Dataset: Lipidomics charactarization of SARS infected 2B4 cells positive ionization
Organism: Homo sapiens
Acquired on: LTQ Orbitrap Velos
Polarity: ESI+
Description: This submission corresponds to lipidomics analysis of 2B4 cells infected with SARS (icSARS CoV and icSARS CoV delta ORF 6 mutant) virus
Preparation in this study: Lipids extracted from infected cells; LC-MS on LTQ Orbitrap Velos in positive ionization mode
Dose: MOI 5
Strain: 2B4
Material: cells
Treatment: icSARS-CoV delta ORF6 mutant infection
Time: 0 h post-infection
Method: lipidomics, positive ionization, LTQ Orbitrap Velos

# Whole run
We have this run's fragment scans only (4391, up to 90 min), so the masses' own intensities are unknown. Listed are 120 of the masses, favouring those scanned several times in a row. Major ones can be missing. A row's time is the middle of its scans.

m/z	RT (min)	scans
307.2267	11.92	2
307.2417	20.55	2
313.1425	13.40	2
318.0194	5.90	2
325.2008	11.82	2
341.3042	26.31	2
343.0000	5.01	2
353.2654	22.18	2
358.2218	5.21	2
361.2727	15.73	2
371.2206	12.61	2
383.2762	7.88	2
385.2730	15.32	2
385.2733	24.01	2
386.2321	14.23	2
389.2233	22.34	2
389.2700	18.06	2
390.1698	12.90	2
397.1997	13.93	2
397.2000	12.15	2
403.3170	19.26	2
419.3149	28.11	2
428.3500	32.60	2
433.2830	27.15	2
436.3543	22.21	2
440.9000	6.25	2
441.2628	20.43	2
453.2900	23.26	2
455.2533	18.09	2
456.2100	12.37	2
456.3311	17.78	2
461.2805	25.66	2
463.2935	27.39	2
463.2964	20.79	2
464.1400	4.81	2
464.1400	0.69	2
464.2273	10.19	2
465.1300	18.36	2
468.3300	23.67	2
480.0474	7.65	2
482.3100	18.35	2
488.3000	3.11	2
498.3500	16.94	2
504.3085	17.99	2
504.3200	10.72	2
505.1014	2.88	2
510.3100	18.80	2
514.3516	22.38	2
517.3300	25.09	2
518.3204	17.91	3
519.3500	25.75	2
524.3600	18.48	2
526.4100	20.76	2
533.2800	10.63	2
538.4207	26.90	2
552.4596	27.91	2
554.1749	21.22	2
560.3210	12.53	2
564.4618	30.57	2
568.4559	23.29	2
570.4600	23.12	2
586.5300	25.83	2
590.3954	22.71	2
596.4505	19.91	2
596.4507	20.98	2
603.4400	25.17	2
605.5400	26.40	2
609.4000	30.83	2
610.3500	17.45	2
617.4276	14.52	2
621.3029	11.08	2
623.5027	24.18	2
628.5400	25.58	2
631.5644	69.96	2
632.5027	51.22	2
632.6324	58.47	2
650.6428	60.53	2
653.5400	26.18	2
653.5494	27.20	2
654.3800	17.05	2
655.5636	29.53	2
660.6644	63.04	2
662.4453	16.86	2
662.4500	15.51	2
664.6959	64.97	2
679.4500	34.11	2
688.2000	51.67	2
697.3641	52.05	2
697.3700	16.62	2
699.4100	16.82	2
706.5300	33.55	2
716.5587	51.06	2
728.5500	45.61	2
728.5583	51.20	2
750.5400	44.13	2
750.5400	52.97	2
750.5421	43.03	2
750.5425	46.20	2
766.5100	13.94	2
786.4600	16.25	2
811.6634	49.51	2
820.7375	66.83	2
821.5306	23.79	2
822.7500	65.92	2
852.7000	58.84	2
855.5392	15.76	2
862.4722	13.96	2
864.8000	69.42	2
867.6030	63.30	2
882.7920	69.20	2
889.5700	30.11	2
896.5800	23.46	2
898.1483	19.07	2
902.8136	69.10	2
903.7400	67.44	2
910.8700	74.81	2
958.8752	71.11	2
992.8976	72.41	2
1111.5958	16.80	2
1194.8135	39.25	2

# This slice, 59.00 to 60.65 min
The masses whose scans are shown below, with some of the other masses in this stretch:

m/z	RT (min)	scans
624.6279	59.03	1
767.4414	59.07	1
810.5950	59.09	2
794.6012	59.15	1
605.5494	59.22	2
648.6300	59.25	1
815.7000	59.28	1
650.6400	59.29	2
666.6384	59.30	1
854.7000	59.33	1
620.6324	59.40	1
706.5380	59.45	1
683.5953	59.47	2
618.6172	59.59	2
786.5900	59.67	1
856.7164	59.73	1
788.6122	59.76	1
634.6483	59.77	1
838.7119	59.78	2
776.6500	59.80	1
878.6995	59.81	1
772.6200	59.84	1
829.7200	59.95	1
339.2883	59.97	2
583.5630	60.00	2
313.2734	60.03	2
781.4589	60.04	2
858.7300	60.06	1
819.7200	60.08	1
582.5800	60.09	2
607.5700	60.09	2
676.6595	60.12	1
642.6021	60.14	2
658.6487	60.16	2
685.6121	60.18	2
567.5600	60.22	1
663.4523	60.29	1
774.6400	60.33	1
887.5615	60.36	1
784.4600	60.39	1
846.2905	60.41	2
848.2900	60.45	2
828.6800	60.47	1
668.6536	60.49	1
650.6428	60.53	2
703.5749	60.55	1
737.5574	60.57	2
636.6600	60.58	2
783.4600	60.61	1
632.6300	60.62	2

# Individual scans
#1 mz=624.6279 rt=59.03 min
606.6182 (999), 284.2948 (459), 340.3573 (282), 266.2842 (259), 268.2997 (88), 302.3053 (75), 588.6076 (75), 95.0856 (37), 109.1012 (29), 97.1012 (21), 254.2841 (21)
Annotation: Lipid Cer 40:0;O2 (C40H81NO3, [M+H]+), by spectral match.
Assigned peaks:
  m/z 606.6182 C40H80NO2+ (loss of H2O)
  m/z 588.6076 C40H78NO+ (loss of 2 H2O)
  m/z 340.3573 C22H46NO+
  m/z 302.3053 C18H40NO2+
  m/z 284.2948 C18H38NO+
  m/z 268.2997 C18H38N+
  m/z 266.2842 C18H36N+
  m/z 254.2841 C17H36N+
  m/z 109.1012 C8H13+
  m/z 97.1012 C7H13+
  m/z 95.0856 C7H11+

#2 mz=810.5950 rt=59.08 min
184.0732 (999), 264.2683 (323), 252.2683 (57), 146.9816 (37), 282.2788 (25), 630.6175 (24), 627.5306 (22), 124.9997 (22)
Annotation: [M+H]+ of PC 38:4, C46H84NO8P.
Assigned peaks:
  m/z 264.2683 C18H34N+
  m/z 252.2683 C17H34N+
  m/z 184.0732 C5H15NO4P+

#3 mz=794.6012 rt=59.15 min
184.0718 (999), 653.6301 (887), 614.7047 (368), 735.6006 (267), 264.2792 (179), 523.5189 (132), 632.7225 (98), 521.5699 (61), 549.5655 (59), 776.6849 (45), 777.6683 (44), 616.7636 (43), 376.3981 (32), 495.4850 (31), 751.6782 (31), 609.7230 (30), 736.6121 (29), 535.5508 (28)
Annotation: Level 3: PC O-38:5 | C46H84NO7P | [M+H]+.

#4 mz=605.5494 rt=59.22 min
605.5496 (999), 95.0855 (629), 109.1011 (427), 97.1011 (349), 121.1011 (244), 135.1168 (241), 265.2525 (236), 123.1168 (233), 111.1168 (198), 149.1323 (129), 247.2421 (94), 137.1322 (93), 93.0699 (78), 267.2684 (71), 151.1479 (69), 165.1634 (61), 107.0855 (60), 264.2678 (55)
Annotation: Ion C39H73O4+, likely [M+H-H2O]+ of C39H74O5; structure open.
Assigned peaks:
  m/z 605.5496 precursor
  m/z 267.2684 C18H35O+
  m/z 265.2525 C18H33O+
  m/z 247.2421 C18H31+
  m/z 165.1634 C12H21+
  m/z 151.1479 C11H19+
  m/z 149.1323 C11H17+
  m/z 137.1322 C10H17+
  m/z 135.1168 C10H15+
  m/z 123.1168 C9H15+
  m/z 121.1011 C9H13+
  m/z 111.1168 C8H15+
  m/z 109.1011 C8H13+
  m/z 107.0855 C8H11+
  m/z 97.1011 C7H13+
  m/z 95.0855 C7H11+
  m/z 93.0699 C7H9+

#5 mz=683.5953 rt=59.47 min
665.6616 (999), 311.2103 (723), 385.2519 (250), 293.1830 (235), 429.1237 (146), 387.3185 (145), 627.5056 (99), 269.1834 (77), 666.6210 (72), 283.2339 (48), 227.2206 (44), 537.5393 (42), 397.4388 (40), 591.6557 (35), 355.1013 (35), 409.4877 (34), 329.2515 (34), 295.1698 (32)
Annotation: Ion formula probably C45H79O4+. This scan alone may not settle the call. Some main peaks are unassigned, so the spectrum may be mixed.

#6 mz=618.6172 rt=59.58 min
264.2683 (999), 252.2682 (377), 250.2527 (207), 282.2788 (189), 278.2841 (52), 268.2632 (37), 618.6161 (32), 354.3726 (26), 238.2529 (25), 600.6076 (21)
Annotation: Lipid: Cer 18:1;O2/23:0 (C41H81NO3, [M+H-H2O]+).
Assigned peaks:
  m/z 618.6161 precursor
  m/z 282.2788 C18H36NO+
  m/z 278.2841 C19H36N+
  m/z 264.2683 C18H34N+
  m/z 252.2682 C17H34N+
  m/z 250.2527 C17H32N+

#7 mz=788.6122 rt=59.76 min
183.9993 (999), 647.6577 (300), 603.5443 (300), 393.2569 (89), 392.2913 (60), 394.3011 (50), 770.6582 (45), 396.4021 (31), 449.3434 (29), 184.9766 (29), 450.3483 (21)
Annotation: Ion formula probably C44H87NO8P+. This scan alone may not settle the call.

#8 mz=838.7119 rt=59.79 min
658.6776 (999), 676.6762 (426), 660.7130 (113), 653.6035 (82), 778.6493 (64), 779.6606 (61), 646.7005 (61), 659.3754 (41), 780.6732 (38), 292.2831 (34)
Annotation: Composition C50H96NO8+; not identified further. This scan alone may not settle the call.

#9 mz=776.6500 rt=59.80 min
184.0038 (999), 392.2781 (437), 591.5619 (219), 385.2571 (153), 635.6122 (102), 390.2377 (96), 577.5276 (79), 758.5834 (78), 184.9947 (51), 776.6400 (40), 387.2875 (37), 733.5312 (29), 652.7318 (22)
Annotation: Ion formula probably C44H91NO7P+. This scan alone may not settle the call.

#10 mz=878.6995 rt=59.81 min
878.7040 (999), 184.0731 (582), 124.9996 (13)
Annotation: Ion C52H97NO7P+, likely [M+H]+ of C52H96NO7P; structure open. Class: Glycerophospholipids.
Assigned peaks:
  m/z 878.7040 precursor
  m/z 184.0731 C5H15NO4P+

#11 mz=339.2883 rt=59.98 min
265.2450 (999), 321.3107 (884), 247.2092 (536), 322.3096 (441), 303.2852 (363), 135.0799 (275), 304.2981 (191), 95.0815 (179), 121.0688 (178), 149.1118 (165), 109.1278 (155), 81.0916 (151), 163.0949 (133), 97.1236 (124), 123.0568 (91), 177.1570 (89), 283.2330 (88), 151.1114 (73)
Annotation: Composition C21H39O3+; not identified further. This scan alone may not settle the call. Some main peaks are unassigned, so the spectrum may be mixed.

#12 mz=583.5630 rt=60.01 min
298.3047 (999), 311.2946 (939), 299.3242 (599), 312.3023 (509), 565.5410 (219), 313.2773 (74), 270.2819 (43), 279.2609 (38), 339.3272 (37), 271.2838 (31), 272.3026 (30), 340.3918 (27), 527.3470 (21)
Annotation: Ion formula probably C37H75O4+. This scan alone may not settle the call.

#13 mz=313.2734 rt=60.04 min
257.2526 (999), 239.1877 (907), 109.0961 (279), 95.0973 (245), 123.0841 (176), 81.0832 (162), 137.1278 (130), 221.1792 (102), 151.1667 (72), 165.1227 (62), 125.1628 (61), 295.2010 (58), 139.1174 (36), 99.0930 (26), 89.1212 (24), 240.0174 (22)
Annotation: Ion formula probably C19H37O3+. This scan alone may not settle the call. Some main peaks are unassigned, so the spectrum may be mixed.

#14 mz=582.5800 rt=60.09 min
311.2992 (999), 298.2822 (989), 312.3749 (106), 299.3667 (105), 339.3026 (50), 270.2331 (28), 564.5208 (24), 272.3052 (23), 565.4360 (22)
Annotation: Composition C37H76NO3+; not identified further. This scan alone may not settle the call.

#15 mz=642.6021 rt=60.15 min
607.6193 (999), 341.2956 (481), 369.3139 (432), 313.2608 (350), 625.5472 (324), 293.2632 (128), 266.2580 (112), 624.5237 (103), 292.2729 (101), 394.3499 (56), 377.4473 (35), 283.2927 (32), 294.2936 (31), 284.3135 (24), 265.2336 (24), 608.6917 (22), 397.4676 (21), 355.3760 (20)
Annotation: Ion formula probably C39H80NO5+.

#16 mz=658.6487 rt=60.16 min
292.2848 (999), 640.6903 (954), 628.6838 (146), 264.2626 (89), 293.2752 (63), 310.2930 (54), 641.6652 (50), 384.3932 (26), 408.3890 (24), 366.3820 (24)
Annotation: Composition C44H84NO2+; not identified further. This scan alone may not settle the call. Some main peaks are unassigned, so the spectrum may be mixed.

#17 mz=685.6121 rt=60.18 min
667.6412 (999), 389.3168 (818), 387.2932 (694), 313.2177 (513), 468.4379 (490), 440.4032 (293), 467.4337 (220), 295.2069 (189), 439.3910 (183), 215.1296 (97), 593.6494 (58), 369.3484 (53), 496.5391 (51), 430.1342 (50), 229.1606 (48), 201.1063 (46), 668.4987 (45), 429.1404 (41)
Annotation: Composition C45H81O4+; not identified further. This scan alone may not settle the call. Some main peaks are unassigned, so the spectrum may be mixed.

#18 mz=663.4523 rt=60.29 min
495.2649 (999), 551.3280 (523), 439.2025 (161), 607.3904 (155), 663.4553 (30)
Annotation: Likely Tris(2,4-di-tert-butylphenyl)phosphate, CC(C)(C)c1ccc(OP(=O)(Oc2ccc(C(C)(C)C)cc2C(C)(C)C)Oc2ccc(C(C)(C)C)cc2C(C)(C)C)c(C(C)(C)C)c1 or a close isomer (C42H63O4P, [M+H]+).
Candidates for C42H63O4P [M+H]+, with the chance of each:
  40% Tris(2,4-di-tert-butylphenyl)phosphate, CC(C)(C)c1ccc(OP(=O)(Oc2ccc(C(C)(C)C)cc2C(C)(C)C)Oc2ccc(C(C)(C)C)cc2C(C)(C)C)c(C(C)(C)C)c1
  4% tris(3,5-ditert-butylphenyl) phosphate, CC(C)(C)c1cc(OP(=O)(Oc2cc(C(C)(C)C)cc(C(C)(C)C)c2)Oc2cc(C(C)(C)C)cc(C(C)(C)C)c2)cc(C(C)(C)C)c1
  56% other
Assigned peaks:
  m/z 663.4553 precursor
  m/z 607.3904 C38H56O4P+ (loss of C4H8)
  m/z 551.3280 C34H48O4P+
  m/z 495.2649 C30H40O4P+
  m/z 439.2025 C26H32O4P+

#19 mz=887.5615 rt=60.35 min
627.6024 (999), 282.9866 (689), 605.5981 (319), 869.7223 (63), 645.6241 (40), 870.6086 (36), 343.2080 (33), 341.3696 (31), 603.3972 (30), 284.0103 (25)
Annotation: Ion formula probably C47H84O13P+. This scan alone may not settle the call.

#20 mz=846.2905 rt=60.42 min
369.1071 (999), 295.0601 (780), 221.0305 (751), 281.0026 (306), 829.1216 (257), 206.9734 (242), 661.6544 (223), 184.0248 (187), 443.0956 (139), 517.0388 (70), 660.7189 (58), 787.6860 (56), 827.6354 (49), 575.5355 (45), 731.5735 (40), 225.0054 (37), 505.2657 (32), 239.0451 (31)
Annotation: Reads as siloxane background ion. This scan alone may not settle the call.

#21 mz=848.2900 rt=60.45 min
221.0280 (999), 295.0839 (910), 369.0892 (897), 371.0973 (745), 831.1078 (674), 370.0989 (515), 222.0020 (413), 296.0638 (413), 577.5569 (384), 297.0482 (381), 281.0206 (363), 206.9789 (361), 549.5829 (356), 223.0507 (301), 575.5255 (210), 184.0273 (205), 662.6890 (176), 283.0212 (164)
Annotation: Reads as siloxane background ion. This scan alone may not settle the call.

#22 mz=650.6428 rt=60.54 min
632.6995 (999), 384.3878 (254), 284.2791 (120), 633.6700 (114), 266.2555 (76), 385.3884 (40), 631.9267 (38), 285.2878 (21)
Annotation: Ion formula probably C42H84NO3+.

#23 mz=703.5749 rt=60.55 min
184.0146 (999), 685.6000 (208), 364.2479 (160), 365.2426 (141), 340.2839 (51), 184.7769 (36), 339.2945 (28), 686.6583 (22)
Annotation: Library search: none. Candidate ion formulas, none certain: C39H80N2O6P+ 0.08.

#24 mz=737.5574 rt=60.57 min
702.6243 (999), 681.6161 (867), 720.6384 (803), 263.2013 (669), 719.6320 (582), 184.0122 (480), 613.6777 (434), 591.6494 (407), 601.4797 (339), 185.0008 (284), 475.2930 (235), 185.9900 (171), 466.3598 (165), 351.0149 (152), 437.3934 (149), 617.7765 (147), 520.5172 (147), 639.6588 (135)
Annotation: Ion formula probably C42H78N2O6P+. This scan alone may not settle the call.

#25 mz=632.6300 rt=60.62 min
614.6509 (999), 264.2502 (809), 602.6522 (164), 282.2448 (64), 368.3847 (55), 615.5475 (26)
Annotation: Composition C42H82NO2+; not identified further. This scan alone may not settle the call. Some main peaks are unassigned, so the spectrum may be mixed.

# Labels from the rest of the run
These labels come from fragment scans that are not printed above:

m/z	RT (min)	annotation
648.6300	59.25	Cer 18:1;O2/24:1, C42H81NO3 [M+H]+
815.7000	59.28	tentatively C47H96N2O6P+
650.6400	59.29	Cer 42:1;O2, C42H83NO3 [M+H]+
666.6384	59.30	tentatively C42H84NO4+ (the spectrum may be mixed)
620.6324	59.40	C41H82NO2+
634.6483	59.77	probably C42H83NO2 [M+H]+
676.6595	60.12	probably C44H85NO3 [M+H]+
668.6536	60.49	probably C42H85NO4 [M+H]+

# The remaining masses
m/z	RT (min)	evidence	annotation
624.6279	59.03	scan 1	putatively Cer 40:0;O2, C40H81NO3 [M+H]+
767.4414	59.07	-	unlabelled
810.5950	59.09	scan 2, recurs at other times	PC 38:4, C46H84NO8P [M+H]+ (perhaps background, or a peak's tail)
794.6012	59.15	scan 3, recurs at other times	PC O-38:5, C46H84NO7P [M+H]+ (perhaps background, or a peak's tail)
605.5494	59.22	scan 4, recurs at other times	probably C39H74O5 [M+H-H2O]+ (perhaps background, or a peak's tail)
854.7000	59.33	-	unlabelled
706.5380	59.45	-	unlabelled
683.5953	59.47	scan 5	tentatively C45H79O4+ (the spectrum may be mixed)
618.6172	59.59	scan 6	Cer 18:1;O2/23:0, C41H81NO3 [M+H-H2O]+
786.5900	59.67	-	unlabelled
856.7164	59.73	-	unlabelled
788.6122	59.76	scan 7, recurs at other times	tentatively C44H87NO8P+ (perhaps background, or a peak's tail)
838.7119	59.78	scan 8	probably C50H96NO8+
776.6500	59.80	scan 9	tentatively C44H91NO7P+
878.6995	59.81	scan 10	probably C52H96NO7P [M+H]+
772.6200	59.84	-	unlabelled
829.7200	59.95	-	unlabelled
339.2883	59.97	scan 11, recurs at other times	probably C21H39O3+ (the spectrum may be mixed) (perhaps background, or a peak's tail)
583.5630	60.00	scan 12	tentatively C37H75O4+
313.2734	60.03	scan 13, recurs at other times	tentatively C19H37O3+ (the spectrum may be mixed) (perhaps background, or a peak's tail)
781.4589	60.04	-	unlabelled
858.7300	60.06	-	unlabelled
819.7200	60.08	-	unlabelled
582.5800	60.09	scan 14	probably C37H76NO3+
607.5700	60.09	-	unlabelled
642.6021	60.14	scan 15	tentatively C39H80NO5+
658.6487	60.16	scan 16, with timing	probably [M+H-H2O]+ of the molecule that gives 676.6595 (C44H85NO3)
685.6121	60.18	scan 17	probably C45H81O4+ (the spectrum may be mixed)
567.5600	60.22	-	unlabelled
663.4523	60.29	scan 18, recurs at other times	likely Tris(2,4-di-tert-butylphenyl)phosphate or an isomer, C42H63O4P [M+H]+, usually a lab contaminant (perhaps background, or a peak's tail)
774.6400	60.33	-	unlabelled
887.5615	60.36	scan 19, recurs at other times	tentatively C47H84O13P+ (perhaps background, or a peak's tail)
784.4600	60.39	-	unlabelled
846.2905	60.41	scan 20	probably a siloxane background ion
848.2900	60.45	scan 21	probably a siloxane background ion
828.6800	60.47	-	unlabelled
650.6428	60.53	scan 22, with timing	probably [M+H-H2O]+ of the molecule that gives 668.6536 (C42H85NO4)
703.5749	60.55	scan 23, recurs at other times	unlabelled (perhaps background, or a peak's tail)
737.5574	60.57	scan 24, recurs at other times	tentatively C42H78N2O6P+ (perhaps background, or a peak's tail)
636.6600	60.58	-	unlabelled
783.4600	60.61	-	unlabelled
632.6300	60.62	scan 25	probably C42H82NO2+ (the spectrum may be mixed)

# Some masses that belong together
- At 60.12 min, 2 masses probably come from one molecule, C44H85NO3: 676.6595 [M+H]+ and 658.6487 [M+H-H2O]+.
- At 60.49 min, 2 masses probably come from one molecule, C42H85NO4: 668.6536 [M+H]+ and 650.6428 [M+H-H2O]+.